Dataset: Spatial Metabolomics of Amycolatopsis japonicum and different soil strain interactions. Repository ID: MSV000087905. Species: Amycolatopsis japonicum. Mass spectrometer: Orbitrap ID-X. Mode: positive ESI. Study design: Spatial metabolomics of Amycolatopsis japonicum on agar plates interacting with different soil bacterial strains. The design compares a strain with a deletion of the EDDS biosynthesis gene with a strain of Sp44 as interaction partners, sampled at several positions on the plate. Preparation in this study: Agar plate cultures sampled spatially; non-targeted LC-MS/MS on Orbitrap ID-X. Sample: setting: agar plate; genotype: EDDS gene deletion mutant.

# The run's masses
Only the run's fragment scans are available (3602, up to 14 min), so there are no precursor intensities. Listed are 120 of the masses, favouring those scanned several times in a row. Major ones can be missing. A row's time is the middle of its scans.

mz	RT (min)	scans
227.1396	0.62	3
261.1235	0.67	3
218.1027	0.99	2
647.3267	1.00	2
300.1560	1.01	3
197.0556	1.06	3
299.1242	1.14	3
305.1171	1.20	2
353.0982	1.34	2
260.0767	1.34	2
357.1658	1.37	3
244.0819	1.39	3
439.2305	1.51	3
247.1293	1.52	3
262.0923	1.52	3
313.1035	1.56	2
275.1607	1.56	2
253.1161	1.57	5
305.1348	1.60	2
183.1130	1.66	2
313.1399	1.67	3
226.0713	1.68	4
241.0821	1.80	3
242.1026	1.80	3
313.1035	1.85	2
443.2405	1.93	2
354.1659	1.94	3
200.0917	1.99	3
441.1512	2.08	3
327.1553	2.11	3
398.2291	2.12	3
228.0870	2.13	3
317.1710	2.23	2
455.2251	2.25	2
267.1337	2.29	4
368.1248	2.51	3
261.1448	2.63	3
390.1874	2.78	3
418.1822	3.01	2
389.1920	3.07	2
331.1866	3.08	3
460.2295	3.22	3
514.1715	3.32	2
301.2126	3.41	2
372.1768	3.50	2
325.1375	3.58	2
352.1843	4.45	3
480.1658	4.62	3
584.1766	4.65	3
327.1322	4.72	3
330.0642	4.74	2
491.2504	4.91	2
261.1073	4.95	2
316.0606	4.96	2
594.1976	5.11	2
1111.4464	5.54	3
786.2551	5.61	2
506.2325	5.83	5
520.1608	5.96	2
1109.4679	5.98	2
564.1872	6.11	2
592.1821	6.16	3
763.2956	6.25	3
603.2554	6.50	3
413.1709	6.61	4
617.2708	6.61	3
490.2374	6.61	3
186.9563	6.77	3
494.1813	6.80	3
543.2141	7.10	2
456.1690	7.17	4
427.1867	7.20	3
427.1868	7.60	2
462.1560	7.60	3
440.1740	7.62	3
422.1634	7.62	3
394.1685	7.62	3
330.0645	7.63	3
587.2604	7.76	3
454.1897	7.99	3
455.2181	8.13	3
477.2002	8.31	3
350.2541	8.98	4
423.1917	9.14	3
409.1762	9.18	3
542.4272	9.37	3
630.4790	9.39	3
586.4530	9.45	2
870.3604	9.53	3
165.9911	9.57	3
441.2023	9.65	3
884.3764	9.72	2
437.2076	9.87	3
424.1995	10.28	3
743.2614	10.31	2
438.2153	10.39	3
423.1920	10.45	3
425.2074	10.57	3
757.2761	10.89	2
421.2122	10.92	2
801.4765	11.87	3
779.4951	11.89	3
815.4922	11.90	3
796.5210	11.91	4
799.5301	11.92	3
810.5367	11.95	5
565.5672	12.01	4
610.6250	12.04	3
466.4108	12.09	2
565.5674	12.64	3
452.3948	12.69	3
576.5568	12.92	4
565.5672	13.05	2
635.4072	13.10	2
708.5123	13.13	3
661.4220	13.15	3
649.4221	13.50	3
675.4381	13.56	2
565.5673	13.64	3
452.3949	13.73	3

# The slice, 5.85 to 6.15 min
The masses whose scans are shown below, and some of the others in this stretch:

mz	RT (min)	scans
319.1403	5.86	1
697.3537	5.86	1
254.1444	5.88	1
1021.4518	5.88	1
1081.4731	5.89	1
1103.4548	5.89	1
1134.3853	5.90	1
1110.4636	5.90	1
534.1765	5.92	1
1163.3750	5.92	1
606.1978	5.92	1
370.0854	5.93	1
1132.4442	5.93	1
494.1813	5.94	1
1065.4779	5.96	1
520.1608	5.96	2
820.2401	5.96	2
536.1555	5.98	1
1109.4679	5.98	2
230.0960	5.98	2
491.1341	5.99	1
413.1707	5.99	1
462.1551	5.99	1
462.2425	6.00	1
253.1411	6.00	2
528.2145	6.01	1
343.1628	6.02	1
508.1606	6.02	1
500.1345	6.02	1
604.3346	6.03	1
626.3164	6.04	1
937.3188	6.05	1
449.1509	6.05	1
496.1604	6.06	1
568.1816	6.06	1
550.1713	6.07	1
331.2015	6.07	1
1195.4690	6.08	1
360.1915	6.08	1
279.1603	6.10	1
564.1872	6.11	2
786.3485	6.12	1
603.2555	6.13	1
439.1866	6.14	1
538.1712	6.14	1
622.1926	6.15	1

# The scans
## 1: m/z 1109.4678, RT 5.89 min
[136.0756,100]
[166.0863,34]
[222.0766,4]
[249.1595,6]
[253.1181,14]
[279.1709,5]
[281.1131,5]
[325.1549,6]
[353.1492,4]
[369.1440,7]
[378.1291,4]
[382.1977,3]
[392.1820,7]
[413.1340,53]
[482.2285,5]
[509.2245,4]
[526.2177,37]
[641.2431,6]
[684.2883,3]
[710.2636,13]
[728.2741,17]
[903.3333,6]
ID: Small ions: 166.0863 C9H12NO2+, 136.0756 C8H10NO+. Often a marker: 136.0756 (tyrosine immonium); isomers are possible.

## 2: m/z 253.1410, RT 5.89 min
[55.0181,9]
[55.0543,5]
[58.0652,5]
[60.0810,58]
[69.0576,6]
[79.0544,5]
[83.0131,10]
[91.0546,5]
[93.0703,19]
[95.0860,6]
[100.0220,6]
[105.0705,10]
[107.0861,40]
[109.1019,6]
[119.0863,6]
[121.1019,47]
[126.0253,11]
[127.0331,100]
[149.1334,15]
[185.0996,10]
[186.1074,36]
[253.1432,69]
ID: Small ions: 95.0860 C7H11+, 60.0810 C3H10N+, 55.0181 C3H3O+.

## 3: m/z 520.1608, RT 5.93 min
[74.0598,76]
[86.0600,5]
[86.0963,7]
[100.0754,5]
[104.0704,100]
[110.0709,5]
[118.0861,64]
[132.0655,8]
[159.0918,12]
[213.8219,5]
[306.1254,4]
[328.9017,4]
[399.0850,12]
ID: Small ions: 159.0918 C10H11N2+, 132.0655 C5H10NO3+, 118.0861 C5H12NO2+, 104.0704 C4H10NO2+, 100.0754 C5H10NO+, 86.0963 C5H12N+, 86.0600 C4H8NO+, 74.0598 C3H8NO+.

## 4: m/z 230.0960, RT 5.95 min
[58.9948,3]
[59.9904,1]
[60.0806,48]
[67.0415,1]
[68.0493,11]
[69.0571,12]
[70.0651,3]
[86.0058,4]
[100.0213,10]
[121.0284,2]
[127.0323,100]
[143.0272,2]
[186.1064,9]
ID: [M+H]+, C9H15N3O2S, C[N+](C)(C)C(Cc1c[nH]c(=S)[nH]1)C(=O)[O-], Ergothioneine [level 2].
Peak formulas, by exact mass: m/z 186.1064 C8H16N3S+ loss of CO2; m/z 143.0272 C5H7N2OS+ loss of C4H9NO; m/z 127.0323 C5H7N2S+; m/z 100.0213 C4H6NS+; m/z 86.0058 C3H4NS+; m/z 68.0493 C4H6N+; m/z 60.0806 C3H10N+ protonated trimethylamine

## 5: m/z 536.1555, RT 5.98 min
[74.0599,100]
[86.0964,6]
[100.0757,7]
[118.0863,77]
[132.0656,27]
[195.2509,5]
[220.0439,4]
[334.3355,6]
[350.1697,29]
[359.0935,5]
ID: Small ions: 132.0656 C5H10NO3+, 118.0863 C5H12NO2+, 100.0757 C5H10NO+, 86.0964 C5H12N+, 74.0599 C3H8NO+.

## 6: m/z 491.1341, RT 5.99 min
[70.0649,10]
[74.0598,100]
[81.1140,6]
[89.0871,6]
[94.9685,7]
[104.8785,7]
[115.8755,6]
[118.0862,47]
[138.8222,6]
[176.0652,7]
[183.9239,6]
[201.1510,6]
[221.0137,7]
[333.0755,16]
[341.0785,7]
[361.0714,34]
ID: Small ions: 118.0862 C5H12NO2+, 74.0598 C3H8NO+, 70.0649 C4H8N+.

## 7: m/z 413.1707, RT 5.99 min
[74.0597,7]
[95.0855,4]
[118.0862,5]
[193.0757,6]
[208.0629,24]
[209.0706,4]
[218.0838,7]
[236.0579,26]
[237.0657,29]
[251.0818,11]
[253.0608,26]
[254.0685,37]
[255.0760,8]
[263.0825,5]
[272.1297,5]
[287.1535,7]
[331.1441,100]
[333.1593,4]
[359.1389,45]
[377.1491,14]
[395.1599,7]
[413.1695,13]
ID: Likely formula C22H24N2O6 ([M+H]+, ion C22H25N2O6+).
Peak formulas, by exact mass: m/z 413.1695 C22H25N2O6+ (precursor); m/z 395.1599 C22H23N2O5+ loss of H2O; m/z 377.1491 C22H21N2O4+ loss of 2 H2O; m/z 359.1389 C22H19N2O3+ loss of 3 H2O; m/z 333.1593 C21H21N2O2+ loss of CH4O4; m/z 331.1441 C21H19N2O2+; m/z 287.1535 C20H19N2+; m/z 255.0760 C14H11N2O3+; m/z 254.0685 C14H10N2O3+•; m/z 253.0608 C14H9N2O3+; m/z 251.0818 C15H11N2O2+; m/z 237.0657 C14H9N2O2+; m/z 236.0579 C14H8N2O2+•; m/z 209.0706 C13H9N2O+; m/z 208.0629 C13H8N2O+•; m/z 193.0757 C13H9N2+; m/z 118.0862 C5H12NO2+; m/z 74.0597 C3H8NO+

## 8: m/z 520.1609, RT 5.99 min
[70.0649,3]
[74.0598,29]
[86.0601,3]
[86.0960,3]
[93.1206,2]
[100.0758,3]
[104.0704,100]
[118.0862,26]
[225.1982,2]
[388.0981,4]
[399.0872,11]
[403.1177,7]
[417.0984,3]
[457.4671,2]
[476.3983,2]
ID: Candidate ion formulas, none certain: C28H26NO9+ 0.87. If C28H26NO9+: assigned ions: 403.1177 C24H19O6+, 399.0872 C24H15O6+, 118.0862 C5H12NO2+, 104.0704 C4H10NO2+, 74.0598 C3H8NO+.

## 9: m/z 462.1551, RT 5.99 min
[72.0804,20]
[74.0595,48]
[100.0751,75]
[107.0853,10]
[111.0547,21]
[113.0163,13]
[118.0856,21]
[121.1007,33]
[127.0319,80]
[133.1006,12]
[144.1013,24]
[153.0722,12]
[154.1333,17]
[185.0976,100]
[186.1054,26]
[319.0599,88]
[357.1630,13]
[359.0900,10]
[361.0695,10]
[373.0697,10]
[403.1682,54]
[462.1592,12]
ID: Small ions: 133.1006 C10H13+, 121.1007 C9H13+, 107.0853 C8H11+, 74.0595 C3H8NO+, 72.0804 C4H10N+.

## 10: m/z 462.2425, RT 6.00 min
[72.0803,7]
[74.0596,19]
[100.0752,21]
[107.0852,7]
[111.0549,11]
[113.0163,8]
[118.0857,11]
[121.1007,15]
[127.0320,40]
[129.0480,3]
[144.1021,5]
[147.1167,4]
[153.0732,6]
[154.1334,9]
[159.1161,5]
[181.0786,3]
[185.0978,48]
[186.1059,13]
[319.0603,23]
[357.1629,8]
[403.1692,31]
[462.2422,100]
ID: Tentative composition C24H36N3O4S+.
Peak formulas, by exact mass: m/z 462.2422 C24H36N3O4S+ (precursor); m/z 403.1692 C21H27N2O4S+ loss of C3H9N; m/z 357.1629 C20H25N2O2S+; m/z 186.1059 C8H16N3S+; m/z 181.0786 C9H13N2S+; m/z 159.1161 C12H15+; m/z 154.1334 C8H16N3+; m/z 153.0732 C9H13S+; m/z 147.1167 C11H15+; m/z 144.1021 C7H14NO2+; m/z 129.0480 C5H9N2S+; m/z 127.0320 C5H7N2S+; m/z 121.1007 C9H13+; m/z 118.0857 C5H12NO2+; m/z 113.0163 C4H5N2S+; m/z 111.0549 C5H7N2O+; m/z 107.0852 C8H11+; m/z 100.0752 C5H10NO+; m/z 74.0596 C3H8NO+; m/z 72.0803 C4H10N+

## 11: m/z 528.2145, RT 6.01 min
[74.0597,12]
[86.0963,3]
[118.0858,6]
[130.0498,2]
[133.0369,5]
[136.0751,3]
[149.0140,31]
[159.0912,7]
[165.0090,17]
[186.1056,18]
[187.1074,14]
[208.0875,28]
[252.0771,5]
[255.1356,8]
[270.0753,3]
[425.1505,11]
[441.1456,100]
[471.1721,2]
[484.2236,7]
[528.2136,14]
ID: Small ions: 159.0912 C10H11N2+, 118.0858 C5H12NO2+, 74.0597 C3H8NO+. Candidate ion formulas, none certain: C25H35N3NaO6S+ 0.20.

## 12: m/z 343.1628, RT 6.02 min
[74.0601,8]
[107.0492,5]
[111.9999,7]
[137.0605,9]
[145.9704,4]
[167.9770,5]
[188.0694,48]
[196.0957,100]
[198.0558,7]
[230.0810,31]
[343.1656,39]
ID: The ion is C17H24N2NaO4+. This ion alone may not settle the call.

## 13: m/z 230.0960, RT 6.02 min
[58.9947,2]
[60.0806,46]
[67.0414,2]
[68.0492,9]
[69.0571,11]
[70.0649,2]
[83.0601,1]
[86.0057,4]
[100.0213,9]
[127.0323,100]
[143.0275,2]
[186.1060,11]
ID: Neutral formula C9H15N3O2S ([M+H]+); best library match Ergothioneine, SMILES C[N+](C)(C)C(Cc1c[nH]c(=S)[nH]1)C(=O)[O-].
Peak formulas, by exact mass: m/z 186.1060 C8H16N3S+ loss of CO2; m/z 143.0275 C5H7N2OS+ loss of C4H9NO; m/z 127.0323 C5H7N2S+; m/z 100.0213 C4H6NS+; m/z 86.0057 C3H4NS+; m/z 83.0601 C4H7N2+; m/z 68.0492 C4H6N+; m/z 60.0806 C3H10N+ protonated trimethylamine

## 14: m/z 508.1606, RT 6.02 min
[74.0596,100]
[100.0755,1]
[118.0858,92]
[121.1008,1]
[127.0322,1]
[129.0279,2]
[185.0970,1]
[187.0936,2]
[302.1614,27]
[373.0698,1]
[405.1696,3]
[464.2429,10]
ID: Small ions: 118.0858 C5H12NO2+, 74.0596 C3H8NO+.

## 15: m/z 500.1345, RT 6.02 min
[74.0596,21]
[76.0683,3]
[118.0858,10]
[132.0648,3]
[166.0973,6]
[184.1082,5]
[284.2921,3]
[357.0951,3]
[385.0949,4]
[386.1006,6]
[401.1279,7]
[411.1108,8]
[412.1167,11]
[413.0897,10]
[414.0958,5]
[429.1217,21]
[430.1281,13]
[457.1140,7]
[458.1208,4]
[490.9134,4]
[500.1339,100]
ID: Small ions: 166.0973 C8H12N3O+, 118.0858 C5H12NO2+, 74.0596 C3H8NO+.

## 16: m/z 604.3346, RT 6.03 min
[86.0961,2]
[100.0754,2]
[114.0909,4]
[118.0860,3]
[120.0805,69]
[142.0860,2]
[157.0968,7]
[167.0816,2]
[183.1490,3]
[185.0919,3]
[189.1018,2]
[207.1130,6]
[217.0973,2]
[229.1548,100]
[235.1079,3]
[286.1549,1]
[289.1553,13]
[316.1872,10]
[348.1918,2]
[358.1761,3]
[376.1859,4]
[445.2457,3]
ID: Likely formula C30H45N5O8 ([M+H]+, ion C30H46N5O8+). Class: Polypeptides.
Peak formulas, by exact mass: m/z 376.1859 C19H26N3O5+; m/z 316.1872 C14H26N3O5+; m/z 289.1553 C16H21N2O3+; m/z 229.1548 C11H21N2O3+; m/z 207.1130 C11H15N2O2+; m/z 157.0968 C7H13N2O2+; m/z 120.0805 C8H10N+; m/z 114.0909 C6H12NO+

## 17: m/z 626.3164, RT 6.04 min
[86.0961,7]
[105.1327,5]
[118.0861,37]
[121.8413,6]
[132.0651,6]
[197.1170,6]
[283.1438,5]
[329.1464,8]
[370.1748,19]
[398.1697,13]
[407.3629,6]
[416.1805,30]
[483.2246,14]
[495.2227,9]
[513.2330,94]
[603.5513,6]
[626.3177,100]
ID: Appears at about the same time as scan 16, and together they fit one molecule, C30H45N5O8, as [M+H]+ there and [M+Na]+ here. So this ion is probably C30H45N5NaO8+.
Peak formulas, by exact mass: m/z 626.3177 C30H45N5NaO8+ (precursor); m/z 283.1438 C17H19N2O2+; m/z 197.1170 C11H17O3+; m/z 132.0651 C5H10NO3+; m/z 118.0861 C5H12NO2+; m/z 86.0961 C5H12N+

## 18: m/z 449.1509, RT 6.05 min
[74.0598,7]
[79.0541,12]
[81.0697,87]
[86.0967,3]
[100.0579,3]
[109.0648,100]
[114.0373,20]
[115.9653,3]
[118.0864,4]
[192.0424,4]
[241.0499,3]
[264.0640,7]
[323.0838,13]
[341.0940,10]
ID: Tentative composition C22H27Cl2N4O2+.
Peak formulas, by exact mass: m/z 323.0838 C17H19Cl2NO+•; m/z 118.0864 C5H12NO2+; m/z 109.0648 C7H9O+; m/z 81.0697 C6H9+; m/z 79.0541 C6H7+; m/z 74.0598 C3H8NO+

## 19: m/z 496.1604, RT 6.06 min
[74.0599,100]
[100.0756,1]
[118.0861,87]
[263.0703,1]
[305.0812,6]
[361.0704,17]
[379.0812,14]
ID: Candidate ion formulas, none certain: C26H26NO9+ 0.88. If C26H26NO9+: fragment formulas: 379.0812 C21H15O7+, 361.0704 C21H13O6+, 305.0812 C19H13O4+, 118.0861 C5H12NO2+, 74.0599 C3H8NO+.

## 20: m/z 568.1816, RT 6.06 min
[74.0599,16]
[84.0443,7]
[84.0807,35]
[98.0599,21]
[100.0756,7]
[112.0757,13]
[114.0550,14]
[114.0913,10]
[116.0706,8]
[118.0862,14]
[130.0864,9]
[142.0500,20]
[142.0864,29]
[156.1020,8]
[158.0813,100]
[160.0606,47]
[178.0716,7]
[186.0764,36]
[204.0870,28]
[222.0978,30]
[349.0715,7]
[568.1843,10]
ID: Level 4: C29H29NO11 | [M+H]+.
Peak formulas, by exact mass: m/z 568.1843 C29H30NO11+ (precursor); m/z 349.0715 C20H13O6+; m/z 222.0978 C8H16NO6+; m/z 204.0870 C8H14NO5+; m/z 186.0764 C8H12NO4+; m/z 178.0716 C6H12NO5+; m/z 160.0606 C6H10NO4+; m/z 158.0813 C7H12NO3+; m/z 156.1020 C8H14NO2+; m/z 142.0864 C7H12NO2+; m/z 142.0500 C6H8NO3+; m/z 130.0864 C6H12NO2+; m/z 118.0862 C5H12NO2+; m/z 116.0706 C5H10NO2+; m/z 114.0913 C6H12NO+; m/z 114.0550 C5H8NO2+; m/z 112.0757 C6H10NO+; m/z 100.0756 C5H10NO+; m/z 98.0599 C5H8NO+; m/z 84.0807 C5H10N+; m/z 84.0443 C4H6NO+; m/z 74.0599 C3H8NO+

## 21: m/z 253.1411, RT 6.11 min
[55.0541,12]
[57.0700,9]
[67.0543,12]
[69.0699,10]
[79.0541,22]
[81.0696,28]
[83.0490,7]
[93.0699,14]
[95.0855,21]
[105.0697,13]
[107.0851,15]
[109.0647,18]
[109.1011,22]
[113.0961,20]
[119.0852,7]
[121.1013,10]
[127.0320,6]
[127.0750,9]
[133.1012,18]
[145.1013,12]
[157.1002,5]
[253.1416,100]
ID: The ion is C12H22NaO4+. This ion alone may not settle the call.
Peak formulas, by exact mass: m/z 253.1416 C12H22NaO4+ (precursor); m/z 157.1002 C12H13+; m/z 145.1013 C11H13+; m/z 133.1012 C10H13+; m/z 127.0750 C7H11O2+; m/z 121.1013 C9H13+; m/z 119.0852 C9H11+; m/z 113.0961 C7H13O+; m/z 109.1011 C8H13+; m/z 109.0647 C7H9O+; m/z 107.0851 C8H11+; m/z 105.0697 C8H9+; m/z 95.0855 C7H11+; m/z 93.0699 C7H9+; m/z 83.0490 C5H7O+; m/z 81.0696 C6H9+; m/z 79.0541 C6H7+; m/z 69.0699 C5H9+; m/z 67.0543 C5H7+; m/z 57.0700 C4H9+; m/z 55.0541 C4H7+

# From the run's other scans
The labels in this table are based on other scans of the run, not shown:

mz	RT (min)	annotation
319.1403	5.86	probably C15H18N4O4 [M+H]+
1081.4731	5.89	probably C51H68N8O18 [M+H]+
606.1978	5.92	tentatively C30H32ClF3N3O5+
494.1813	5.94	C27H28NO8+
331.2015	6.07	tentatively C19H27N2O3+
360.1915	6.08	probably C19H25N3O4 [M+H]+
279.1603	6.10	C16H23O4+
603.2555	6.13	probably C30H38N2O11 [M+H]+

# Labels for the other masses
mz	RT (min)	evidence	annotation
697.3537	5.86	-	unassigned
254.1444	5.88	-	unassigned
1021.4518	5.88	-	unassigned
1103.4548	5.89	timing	probably [M+Na]+ of the molecule that gives 1081.4731 (C51H68N8O18)
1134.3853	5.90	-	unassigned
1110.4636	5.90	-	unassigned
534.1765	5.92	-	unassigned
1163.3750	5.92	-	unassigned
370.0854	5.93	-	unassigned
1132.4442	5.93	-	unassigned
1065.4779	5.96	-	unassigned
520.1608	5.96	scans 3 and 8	unassigned
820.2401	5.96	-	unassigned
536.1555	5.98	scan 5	unassigned
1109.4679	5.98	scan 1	unassigned
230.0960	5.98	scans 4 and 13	putatively Ergothioneine, C9H15N3O2S [M+H]+
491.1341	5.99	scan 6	unassigned
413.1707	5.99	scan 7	probably C22H24N2O6 [M+H]+
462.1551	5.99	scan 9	unassigned
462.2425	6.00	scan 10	tentatively C24H36N3O4S+
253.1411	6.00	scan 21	probably C12H22NaO4+
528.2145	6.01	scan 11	unassigned
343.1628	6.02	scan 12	probably C17H24N2NaO4+
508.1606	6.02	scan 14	unassigned
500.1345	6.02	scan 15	unassigned
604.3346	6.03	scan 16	probably C30H45N5O8 [M+H]+
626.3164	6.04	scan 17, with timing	probably [M+Na]+ of the molecule that gives 604.3346 (C30H45N5O8)
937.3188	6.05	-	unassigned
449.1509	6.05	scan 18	tentatively C22H27Cl2N4O2+
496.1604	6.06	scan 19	unassigned
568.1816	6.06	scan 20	probably C29H29NO11 [M+H]+
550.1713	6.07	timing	probably [M+H-H2O]+ of the molecule that gives 568.1816 (C29H29NO11)
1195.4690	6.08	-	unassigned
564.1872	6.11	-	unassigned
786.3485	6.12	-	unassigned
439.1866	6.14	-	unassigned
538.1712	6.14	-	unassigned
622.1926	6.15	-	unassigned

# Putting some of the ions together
- At 5.89 min, 2 masses probably come from one molecule, C51H68N8O18: 1081.4731 [M+H]+ and 1103.4548 [M+Na]+.
- At 6.03 min, 2 masses probably come from one molecule, C30H45N5O8: 604.3346 [M+H]+ and 626.3164 [M+Na]+.
- At 6.06 min, 2 masses probably come from one molecule, C29H29NO11: 568.1816 [M+H]+ and 550.1713 [M+H-H2O]+.